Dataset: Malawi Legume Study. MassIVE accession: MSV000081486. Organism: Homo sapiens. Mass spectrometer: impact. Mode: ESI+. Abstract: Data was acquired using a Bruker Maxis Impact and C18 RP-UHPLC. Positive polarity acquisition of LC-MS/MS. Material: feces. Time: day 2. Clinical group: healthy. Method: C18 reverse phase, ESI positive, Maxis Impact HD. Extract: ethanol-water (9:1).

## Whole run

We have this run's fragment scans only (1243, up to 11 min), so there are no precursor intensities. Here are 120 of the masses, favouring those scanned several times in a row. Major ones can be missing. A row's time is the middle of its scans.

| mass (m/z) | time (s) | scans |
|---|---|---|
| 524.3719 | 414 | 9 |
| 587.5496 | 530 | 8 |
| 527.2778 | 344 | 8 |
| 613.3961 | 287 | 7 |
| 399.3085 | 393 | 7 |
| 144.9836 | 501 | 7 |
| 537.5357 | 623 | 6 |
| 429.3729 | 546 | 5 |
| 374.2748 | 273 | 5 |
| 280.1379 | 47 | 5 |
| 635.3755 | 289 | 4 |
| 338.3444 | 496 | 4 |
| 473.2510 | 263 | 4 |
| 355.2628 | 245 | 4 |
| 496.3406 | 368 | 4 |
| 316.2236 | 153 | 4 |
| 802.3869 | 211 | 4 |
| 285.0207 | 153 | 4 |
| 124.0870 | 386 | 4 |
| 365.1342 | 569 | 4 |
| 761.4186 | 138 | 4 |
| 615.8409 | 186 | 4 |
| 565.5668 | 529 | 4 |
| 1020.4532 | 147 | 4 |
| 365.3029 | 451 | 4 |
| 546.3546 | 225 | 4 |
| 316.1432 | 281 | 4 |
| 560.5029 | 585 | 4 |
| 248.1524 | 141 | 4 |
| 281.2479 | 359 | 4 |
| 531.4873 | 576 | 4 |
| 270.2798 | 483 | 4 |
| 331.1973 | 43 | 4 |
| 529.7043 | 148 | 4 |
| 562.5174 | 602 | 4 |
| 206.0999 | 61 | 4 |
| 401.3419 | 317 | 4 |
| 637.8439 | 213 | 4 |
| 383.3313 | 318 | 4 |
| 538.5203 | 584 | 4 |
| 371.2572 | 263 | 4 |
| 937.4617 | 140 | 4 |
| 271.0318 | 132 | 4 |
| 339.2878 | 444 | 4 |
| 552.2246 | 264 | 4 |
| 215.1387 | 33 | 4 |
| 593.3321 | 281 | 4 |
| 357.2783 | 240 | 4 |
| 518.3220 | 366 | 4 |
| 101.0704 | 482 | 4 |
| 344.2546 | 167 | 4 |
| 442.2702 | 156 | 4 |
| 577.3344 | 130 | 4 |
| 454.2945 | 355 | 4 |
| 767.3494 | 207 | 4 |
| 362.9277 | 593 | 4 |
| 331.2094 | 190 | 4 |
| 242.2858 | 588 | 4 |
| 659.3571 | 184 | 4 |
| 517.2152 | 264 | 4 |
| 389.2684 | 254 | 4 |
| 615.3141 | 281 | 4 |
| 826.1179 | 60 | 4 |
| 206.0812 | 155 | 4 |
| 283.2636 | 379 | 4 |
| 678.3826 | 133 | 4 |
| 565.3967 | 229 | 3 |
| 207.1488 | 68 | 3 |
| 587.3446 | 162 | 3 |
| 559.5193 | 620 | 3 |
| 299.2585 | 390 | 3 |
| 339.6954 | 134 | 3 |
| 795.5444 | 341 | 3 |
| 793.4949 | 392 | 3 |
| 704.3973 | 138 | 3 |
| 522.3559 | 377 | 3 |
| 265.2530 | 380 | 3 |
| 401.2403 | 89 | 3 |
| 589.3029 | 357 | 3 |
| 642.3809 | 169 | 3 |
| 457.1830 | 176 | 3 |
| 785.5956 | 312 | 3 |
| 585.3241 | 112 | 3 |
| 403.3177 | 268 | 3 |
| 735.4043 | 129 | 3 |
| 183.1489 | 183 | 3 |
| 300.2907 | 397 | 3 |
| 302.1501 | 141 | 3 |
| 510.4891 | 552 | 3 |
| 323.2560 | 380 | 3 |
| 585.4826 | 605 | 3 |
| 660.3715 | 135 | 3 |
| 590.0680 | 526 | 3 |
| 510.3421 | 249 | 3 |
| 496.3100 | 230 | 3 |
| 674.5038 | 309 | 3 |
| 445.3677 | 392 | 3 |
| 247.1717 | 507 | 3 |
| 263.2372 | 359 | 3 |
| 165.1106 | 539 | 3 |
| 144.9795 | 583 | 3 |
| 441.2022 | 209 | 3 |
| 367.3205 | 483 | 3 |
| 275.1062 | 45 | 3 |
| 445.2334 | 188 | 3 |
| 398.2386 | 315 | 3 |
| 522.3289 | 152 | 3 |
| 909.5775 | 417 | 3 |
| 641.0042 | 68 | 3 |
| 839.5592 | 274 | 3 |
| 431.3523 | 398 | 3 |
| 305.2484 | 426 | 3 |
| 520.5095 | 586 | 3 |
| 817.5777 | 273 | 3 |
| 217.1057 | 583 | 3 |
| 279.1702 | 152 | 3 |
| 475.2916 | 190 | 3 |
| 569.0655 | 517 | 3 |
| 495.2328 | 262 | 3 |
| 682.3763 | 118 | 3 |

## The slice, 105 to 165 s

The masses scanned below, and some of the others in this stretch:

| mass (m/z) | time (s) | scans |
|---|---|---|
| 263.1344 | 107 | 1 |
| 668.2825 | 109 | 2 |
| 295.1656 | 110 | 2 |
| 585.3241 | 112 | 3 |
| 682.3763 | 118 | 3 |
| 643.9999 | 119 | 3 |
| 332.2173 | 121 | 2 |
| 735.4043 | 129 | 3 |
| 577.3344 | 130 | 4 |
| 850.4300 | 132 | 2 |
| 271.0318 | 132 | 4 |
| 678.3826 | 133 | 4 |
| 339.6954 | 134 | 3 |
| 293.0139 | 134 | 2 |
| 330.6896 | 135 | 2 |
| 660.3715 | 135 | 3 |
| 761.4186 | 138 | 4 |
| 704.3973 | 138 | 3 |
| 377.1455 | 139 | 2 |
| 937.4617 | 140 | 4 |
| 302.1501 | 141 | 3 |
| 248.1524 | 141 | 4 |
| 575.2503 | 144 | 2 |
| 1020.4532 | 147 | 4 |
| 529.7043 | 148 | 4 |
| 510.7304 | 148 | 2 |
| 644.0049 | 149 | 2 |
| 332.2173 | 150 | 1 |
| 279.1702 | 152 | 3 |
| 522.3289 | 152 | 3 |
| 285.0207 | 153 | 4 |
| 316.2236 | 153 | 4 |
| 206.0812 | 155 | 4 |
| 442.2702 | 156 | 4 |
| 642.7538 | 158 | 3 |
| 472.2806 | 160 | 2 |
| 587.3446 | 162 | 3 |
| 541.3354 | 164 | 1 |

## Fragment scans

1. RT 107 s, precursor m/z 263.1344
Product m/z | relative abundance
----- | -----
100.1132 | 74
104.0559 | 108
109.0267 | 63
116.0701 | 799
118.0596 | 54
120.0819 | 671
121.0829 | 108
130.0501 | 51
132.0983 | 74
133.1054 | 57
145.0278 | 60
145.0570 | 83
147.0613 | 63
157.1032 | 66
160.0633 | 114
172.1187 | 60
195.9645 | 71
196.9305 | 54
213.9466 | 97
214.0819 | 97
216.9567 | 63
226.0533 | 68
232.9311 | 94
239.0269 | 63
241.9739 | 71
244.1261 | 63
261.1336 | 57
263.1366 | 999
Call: By mass alone: 130.0501 C5H8NO3+, 116.0701 C5H10NO2+. No confident formula. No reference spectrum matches.

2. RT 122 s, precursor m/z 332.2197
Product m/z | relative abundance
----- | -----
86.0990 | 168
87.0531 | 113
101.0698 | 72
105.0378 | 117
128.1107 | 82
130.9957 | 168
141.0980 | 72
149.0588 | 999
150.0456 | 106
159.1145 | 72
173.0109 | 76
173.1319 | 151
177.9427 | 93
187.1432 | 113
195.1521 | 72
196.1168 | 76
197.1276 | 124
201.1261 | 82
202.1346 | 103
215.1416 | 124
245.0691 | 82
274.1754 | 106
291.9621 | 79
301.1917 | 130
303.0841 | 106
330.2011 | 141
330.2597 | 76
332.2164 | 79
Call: Best ion formula, uncertain: C20H30NO3+. This scan alone may not settle the call.
Assigned peaks: 215.1416 C15H19O+; 202.1346 C14H18O+•; 201.1261 C14H17O+; 173.1319 C13H17+; 149.0588 C9H9O2+

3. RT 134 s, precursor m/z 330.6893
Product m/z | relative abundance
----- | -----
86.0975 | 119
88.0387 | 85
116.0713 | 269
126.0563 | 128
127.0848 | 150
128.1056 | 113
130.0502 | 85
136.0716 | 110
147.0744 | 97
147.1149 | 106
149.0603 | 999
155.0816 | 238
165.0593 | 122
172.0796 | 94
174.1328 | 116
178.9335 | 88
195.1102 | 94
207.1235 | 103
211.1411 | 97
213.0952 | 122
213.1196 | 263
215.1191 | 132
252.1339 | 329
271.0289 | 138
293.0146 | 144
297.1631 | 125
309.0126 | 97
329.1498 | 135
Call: By mass alone: 130.0502 C5H8NO3+, 116.0713 C5H10NO2+, 88.0387 C3H6NO2+. No confident formula. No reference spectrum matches.

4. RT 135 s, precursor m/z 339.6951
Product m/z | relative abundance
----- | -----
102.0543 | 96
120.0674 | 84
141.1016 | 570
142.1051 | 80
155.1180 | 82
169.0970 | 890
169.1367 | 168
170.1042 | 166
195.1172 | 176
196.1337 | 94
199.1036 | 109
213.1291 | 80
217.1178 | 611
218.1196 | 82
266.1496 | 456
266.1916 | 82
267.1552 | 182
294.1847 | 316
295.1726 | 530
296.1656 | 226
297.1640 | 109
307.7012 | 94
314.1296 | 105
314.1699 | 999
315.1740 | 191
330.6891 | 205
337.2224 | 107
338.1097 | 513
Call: By mass alone: 102.0543 C4H8NO2+. No confident formula. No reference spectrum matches.

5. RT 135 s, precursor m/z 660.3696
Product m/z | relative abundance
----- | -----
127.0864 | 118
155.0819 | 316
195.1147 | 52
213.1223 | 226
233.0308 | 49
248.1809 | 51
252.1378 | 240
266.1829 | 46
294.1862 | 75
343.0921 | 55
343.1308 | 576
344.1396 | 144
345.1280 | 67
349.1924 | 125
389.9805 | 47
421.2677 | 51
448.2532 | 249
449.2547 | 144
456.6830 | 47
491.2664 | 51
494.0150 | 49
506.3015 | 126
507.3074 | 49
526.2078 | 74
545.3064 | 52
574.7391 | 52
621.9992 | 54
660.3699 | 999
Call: C32H50N7O8+; most likely C32H49N7O8 as [M+H]+. No structure assigned. This scan alone may not settle the call.
Assigned peaks: 660.3699 C32H50N7O8+ precursor; 506.3015 C30H40N3O4+; 344.1396 C21H18N3O2+; 252.1378 C17H18NO+; 248.1809 C8H22N7O2+; 233.0308 C9H5N4O4+; 213.1223 C10H17N2O3+; 155.0819 C7H11N2O2+; 127.0864 C6H11N2O+
Structure candidates for C32H49N7O8 [M+H]+, most likely first: CC(C)C(NC(=O)C1CCCN1C(=O)C1CCCN1C(=O)C1CCCN1C(=O)CN)C(=O)N1CCCC1C(=O)N1CCCC1C(=O)O (in silico) 0.11; something else 0.89

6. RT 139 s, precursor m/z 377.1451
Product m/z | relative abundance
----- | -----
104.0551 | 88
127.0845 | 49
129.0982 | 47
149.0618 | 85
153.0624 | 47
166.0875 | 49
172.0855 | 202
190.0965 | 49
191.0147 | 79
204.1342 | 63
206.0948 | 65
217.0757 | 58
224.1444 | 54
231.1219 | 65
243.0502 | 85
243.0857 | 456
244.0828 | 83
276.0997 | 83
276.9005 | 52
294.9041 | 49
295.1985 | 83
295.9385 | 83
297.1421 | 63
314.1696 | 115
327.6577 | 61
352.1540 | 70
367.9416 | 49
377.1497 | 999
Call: Formula candidates: C17H21N4O6+, score 0.11. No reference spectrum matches.

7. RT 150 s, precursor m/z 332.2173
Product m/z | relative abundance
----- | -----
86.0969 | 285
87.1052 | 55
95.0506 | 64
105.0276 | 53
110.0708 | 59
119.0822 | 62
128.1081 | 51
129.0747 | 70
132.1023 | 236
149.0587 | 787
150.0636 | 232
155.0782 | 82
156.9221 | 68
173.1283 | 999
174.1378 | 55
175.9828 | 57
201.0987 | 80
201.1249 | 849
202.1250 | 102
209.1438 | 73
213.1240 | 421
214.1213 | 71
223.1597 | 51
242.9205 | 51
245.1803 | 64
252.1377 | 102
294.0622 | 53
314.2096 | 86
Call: C15H30N3O5+; most likely C15H29N3O5 as [M+H]+. No structure assigned. This scan alone may not settle the call.
Assigned peaks: 214.1213 C14H16NO+; 213.1240 C10H17N2O3+; 201.1249 C12H15N3+•; 173.1283 C8H17N2O2+; 149.0587 C9H9O2+; 132.1023 C6H14NO2+; 119.0822 C4H11N2O2+; 110.0708 C5H8N3+; 86.0969 C5H12N+
Structure candidates for C15H29N3O5 [M+H]+, most likely first: Ser-Leu-Leu, CC(C)CC(NC(=O)C(CC(C)C)NC(=O)C(N)CO)C(=O)O 0.14; Ser-Ile-Leu, CCC(C)C(NC(=O)C(N)CO)C(=O)NC(CC(C)C)C(=O)O 0.04; Ser-Leu-Ile, CCC(C)C(NC(=O)C(CC(C)C)NC(=O)C(N)CO)C(=O)O 0.04; Ser-Ile-Ile, CCC(C)C(NC(=O)C(NC(=O)C(N)CO)C(C)CC)C(=O)O 0.03; something else 0.75

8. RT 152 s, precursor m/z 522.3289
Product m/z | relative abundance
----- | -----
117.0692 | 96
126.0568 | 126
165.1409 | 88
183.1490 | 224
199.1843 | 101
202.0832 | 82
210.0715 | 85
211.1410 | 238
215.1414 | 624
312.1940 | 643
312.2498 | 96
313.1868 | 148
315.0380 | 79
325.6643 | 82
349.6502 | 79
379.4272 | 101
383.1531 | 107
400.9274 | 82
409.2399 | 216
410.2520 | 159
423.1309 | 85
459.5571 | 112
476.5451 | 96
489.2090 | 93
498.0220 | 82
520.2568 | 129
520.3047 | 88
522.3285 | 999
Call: C26H44N5O6+; most likely C26H43N5O6 as [M+H]+. No structure assigned. Likely class: Polypeptides. This scan alone may not settle the call.
Assigned peaks: 522.3285 C26H44N5O6+ precursor; 313.1868 C14H25N4O4+; 312.1940 C20H26NO2+; 211.1410 C9H17N5O+•; 210.0715 C5H12N3O6+; 183.1490 C10H19N2O+; 117.0692 C9H9+
Structure candidates for C26H43N5O6 [M+H]+, most likely first: CCC(C)C(N)C(=O)N1CCCC1C(=O)N1CCCC1C(=O)N1CCCC1C(=O)NC(C(=O)O)C(C)C (in silico) 0.08; CC(C)CC(N)C(=O)N1CCCC1C(=O)N1CCCC1C(=O)N1CCCC1C(=O)NC(C(=O)O)C(C)C (in silico) 0.07; something else 0.85

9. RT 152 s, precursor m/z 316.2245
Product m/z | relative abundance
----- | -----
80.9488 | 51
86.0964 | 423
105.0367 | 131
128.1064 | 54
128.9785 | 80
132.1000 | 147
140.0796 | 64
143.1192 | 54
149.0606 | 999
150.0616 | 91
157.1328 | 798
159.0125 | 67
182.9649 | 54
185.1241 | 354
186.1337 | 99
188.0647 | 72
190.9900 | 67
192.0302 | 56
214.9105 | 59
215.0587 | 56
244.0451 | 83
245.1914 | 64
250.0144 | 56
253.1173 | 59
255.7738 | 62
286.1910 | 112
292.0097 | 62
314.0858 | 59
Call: The ion is C15H30N3O4+. This scan alone may not settle the call.

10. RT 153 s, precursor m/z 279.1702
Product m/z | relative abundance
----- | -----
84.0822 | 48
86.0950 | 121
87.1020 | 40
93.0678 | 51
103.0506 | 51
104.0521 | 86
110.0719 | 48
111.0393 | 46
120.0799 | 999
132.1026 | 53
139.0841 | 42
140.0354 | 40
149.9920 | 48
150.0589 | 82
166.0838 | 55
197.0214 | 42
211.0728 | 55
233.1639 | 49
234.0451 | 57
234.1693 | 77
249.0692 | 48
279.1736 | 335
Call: C15H23N2O3+; most likely C15H22N2O3 as [M+H]+. No structure assigned. Likely class: Carboxylic acids and derivatives. This scan alone may not settle the call.
Assigned peaks: 233.1639 C14H21N2O+; 120.0799 C8H10N+; 103.0506 C3H7N2O2+

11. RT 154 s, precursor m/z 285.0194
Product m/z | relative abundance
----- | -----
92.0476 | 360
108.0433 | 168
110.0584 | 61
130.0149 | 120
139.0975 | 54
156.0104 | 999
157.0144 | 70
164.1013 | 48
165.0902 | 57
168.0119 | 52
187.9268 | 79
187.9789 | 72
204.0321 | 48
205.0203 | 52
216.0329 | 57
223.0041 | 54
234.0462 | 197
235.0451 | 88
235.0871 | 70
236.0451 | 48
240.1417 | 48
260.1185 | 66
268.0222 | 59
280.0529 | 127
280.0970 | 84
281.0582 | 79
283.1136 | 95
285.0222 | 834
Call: [M+H]+ of C10H9ClN4O2S; best candidate, uncertain: Sulfachloropyridazine, Nc1ccc(S(=O)(=O)Nc2ccc(Cl)nn2)cc1. Likely class: Benzene and substituted derivatives.
Assigned peaks: 285.0222 C10H10ClN4O2S+ precursor; 204.0321 C10H7ClN3+; 168.0119 C7H6NO2S+; 156.0104 C6H6NO2S+; 108.0433 C6H6NO+
Structure candidates for C10H9ClN4O2S [M+H]+, most likely first: Sulfachloropyridazine, Nc1ccc(S(=O)(=O)Nc2ccc(Cl)nn2)cc1 0.56; Sulfaclozine, Nc1ccc(S(=O)(=O)Nc2cncc(Cl)n2)cc1 0.27; something else 0.17

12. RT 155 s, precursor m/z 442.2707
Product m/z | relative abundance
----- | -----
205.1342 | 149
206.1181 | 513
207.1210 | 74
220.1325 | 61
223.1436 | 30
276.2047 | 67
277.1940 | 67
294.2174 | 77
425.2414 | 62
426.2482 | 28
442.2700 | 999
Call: C25H36N3O4+; most likely C25H35N3O4 as [M+H]+. No structure assigned.
Assigned peaks: 442.2700 C25H36N3O4+ precursor; 425.2414 C25H33N2O4+; 294.2174 C16H28N3O2+; 277.1940 C21H25+; 276.2047 C16H26N3O+; 223.1436 C12H19N2O2+; 220.1325 C13H18NO2+; 206.1181 C12H16NO2+; 205.1342 C12H17N2O+
Structure candidates for C25H35N3O4 [M+H]+, most likely first: NCCCCN(CCCNC(=O)CCc1ccc(O)cc1)C(=O)CCc1ccc(O)cc1 (in silico) 0.11; O=C(CCc1ccc(O)cc1)NCCCCNCCCNC(=O)CCc1ccc(O)cc1 (in silico) 0.05; something else 0.84

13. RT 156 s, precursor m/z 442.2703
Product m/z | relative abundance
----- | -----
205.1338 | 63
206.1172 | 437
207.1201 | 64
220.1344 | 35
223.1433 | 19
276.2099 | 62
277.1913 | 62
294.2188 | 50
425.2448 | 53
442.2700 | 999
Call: C25H36N3O4+; most likely C25H35N3O4 as [M+H]+. No structure assigned.
Assigned peaks: 442.2700 C25H36N3O4+ precursor; 425.2448 C25H33N2O4+; 294.2188 C18H30O3+•; 277.1913 C16H25N2O2+; 223.1433 C12H19N2O2+; 206.1172 C12H16NO2+; 205.1338 C12H17N2O+
Structure candidates for C25H35N3O4 [M+H]+, most likely first: NCCCCN(CCCNC(=O)CCc1ccc(O)cc1)C(=O)CCc1ccc(O)cc1 (in silico) 0.11; O=C(CCc1ccc(O)cc1)NCCCCNCCCNC(=O)CCc1ccc(O)cc1 (in silico) 0.05; something else 0.84

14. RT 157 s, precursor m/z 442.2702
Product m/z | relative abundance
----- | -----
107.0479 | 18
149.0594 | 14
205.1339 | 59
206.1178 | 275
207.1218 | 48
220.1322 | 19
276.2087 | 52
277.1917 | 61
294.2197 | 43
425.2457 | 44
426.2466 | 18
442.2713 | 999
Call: C25H36N3O4+; most likely C25H35N3O4 as [M+H]+. No structure assigned. Likely class: Phenols.
Assigned peaks: 442.2713 C25H36N3O4+ precursor; 294.2197 C21H28N+; 277.1917 C16H25N2O2+; 276.2087 C18H28O2+•; 220.1322 C13H18NO2+; 206.1178 C12H16NO2+; 205.1339 C12H17N2O+; 149.0594 C9H9O2+
Structure candidates for C25H35N3O4 [M+H]+, most likely first: NCCCCN(CCCNC(=O)CCc1ccc(O)cc1)C(=O)CCc1ccc(O)cc1 (in silico) 0.11; O=C(CCc1ccc(O)cc1)NCCCCNCCCNC(=O)CCc1ccc(O)cc1 (in silico) 0.05; something else 0.84

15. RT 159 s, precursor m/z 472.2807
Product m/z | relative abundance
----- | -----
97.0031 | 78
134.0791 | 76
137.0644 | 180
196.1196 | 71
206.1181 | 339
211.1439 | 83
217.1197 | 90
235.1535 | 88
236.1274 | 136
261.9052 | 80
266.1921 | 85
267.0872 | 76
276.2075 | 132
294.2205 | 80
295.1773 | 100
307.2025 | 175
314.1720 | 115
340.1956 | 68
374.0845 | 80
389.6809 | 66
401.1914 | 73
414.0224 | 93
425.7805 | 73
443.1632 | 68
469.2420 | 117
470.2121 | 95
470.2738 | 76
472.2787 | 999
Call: Best ion formula, uncertain: C26H38N3O5+. This scan alone may not settle the call.

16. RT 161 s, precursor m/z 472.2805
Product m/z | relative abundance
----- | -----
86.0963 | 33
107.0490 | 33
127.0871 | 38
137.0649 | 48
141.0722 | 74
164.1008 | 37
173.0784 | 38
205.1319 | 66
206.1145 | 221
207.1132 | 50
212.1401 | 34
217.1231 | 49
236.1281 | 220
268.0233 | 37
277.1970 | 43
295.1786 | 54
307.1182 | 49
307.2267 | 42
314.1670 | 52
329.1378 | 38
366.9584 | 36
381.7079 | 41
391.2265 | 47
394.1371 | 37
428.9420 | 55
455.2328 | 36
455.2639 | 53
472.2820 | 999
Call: C26H38N3O5+; most likely C26H37N3O5 as [M+H]+. No structure assigned. Likely class: Phenols. This scan alone may not settle the call.
Assigned peaks: 472.2820 C26H38N3O5+ precursor; 329.1378 C19H21O5+; 314.1670 C23H22O+•; 307.2267 C19H31O3+; 295.1786 C19H23N2O+; 236.1281 C13H18NO3+; 217.1231 C14H17O2+; 207.1132 C11H15N2O2+; 205.1319 C12H17N2O+; 127.0871 C6H11N2O+; 107.0490 C7H7O+; 86.0963 C5H12N+

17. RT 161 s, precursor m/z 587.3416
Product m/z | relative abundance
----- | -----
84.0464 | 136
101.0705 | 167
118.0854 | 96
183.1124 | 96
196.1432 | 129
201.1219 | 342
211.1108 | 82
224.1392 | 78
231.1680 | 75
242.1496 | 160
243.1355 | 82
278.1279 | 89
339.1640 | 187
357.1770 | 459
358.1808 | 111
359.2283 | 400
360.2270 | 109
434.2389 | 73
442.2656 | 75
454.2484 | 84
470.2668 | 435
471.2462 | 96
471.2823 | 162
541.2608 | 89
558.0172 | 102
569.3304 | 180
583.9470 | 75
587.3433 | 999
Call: Neutral losses: H2O to 569.3304. By mass alone: 118.0854 C5H12NO2+, 101.0705 C4H9N2O+. No confident formula. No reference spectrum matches.

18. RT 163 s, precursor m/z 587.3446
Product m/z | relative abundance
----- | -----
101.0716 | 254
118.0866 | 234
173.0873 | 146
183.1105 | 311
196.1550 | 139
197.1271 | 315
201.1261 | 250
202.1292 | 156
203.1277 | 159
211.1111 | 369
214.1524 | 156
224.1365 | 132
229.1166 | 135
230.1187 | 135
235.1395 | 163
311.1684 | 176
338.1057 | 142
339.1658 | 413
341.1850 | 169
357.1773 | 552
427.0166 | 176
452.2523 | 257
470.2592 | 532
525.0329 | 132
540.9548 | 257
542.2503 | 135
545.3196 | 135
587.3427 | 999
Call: By mass alone: 118.0866 C5H12NO2+, 101.0716 C4H9N2O+. No confident formula. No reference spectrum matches.

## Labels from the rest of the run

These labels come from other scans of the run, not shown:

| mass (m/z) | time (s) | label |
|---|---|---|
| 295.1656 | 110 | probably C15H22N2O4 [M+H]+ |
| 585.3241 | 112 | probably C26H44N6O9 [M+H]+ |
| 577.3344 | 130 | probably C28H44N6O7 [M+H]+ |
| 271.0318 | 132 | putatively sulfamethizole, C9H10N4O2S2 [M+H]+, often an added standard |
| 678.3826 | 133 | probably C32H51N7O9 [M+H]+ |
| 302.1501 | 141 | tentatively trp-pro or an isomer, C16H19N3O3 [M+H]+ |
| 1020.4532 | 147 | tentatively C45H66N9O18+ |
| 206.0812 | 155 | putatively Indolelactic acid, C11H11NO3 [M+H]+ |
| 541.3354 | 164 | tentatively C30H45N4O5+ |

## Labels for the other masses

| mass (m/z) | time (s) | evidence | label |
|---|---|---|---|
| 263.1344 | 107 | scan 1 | unassigned |
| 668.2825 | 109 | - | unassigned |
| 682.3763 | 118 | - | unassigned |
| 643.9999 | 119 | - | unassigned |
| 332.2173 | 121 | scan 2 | tentatively C20H30NO3+ |
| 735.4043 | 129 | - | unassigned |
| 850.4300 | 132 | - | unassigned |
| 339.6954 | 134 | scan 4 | unassigned |
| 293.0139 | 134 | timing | probably [M+Na]+ of the molecule that gives 271.0318 (putatively sulfamethizole), often an added standard |
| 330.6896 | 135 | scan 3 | unassigned |
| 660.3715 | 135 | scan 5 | probably C32H49N7O8 [M+H]+ |
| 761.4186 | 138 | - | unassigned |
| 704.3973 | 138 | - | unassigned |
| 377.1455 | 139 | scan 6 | unassigned |
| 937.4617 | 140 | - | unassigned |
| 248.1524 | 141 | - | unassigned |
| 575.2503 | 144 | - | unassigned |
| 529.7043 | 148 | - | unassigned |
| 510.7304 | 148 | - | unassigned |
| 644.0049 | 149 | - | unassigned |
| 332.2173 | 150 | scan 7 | probably C15H29N3O5 [M+H]+ |
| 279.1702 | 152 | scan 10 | probably C15H22N2O3 [M+H]+ |
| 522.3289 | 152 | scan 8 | probably C26H43N5O6 [M+H]+ |
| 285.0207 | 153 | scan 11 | tentatively Sulfachloropyridazine, C10H9ClN4O2S [M+H]+, often an added standard |
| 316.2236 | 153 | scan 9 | probably C15H30N3O4+ |
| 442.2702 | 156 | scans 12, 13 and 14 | probably C25H35N3O4 [M+H]+ |
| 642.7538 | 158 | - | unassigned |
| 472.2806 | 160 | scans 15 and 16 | probably C26H37N3O5 [M+H]+ |
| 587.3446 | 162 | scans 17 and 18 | unassigned |

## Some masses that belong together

- At 132 s, 2 masses probably come from one molecule, putatively sulfamethizole (C9H10N4O2S2), often an added standard: 271.0318 [M+H]+ and 293.0139 [M+Na]+.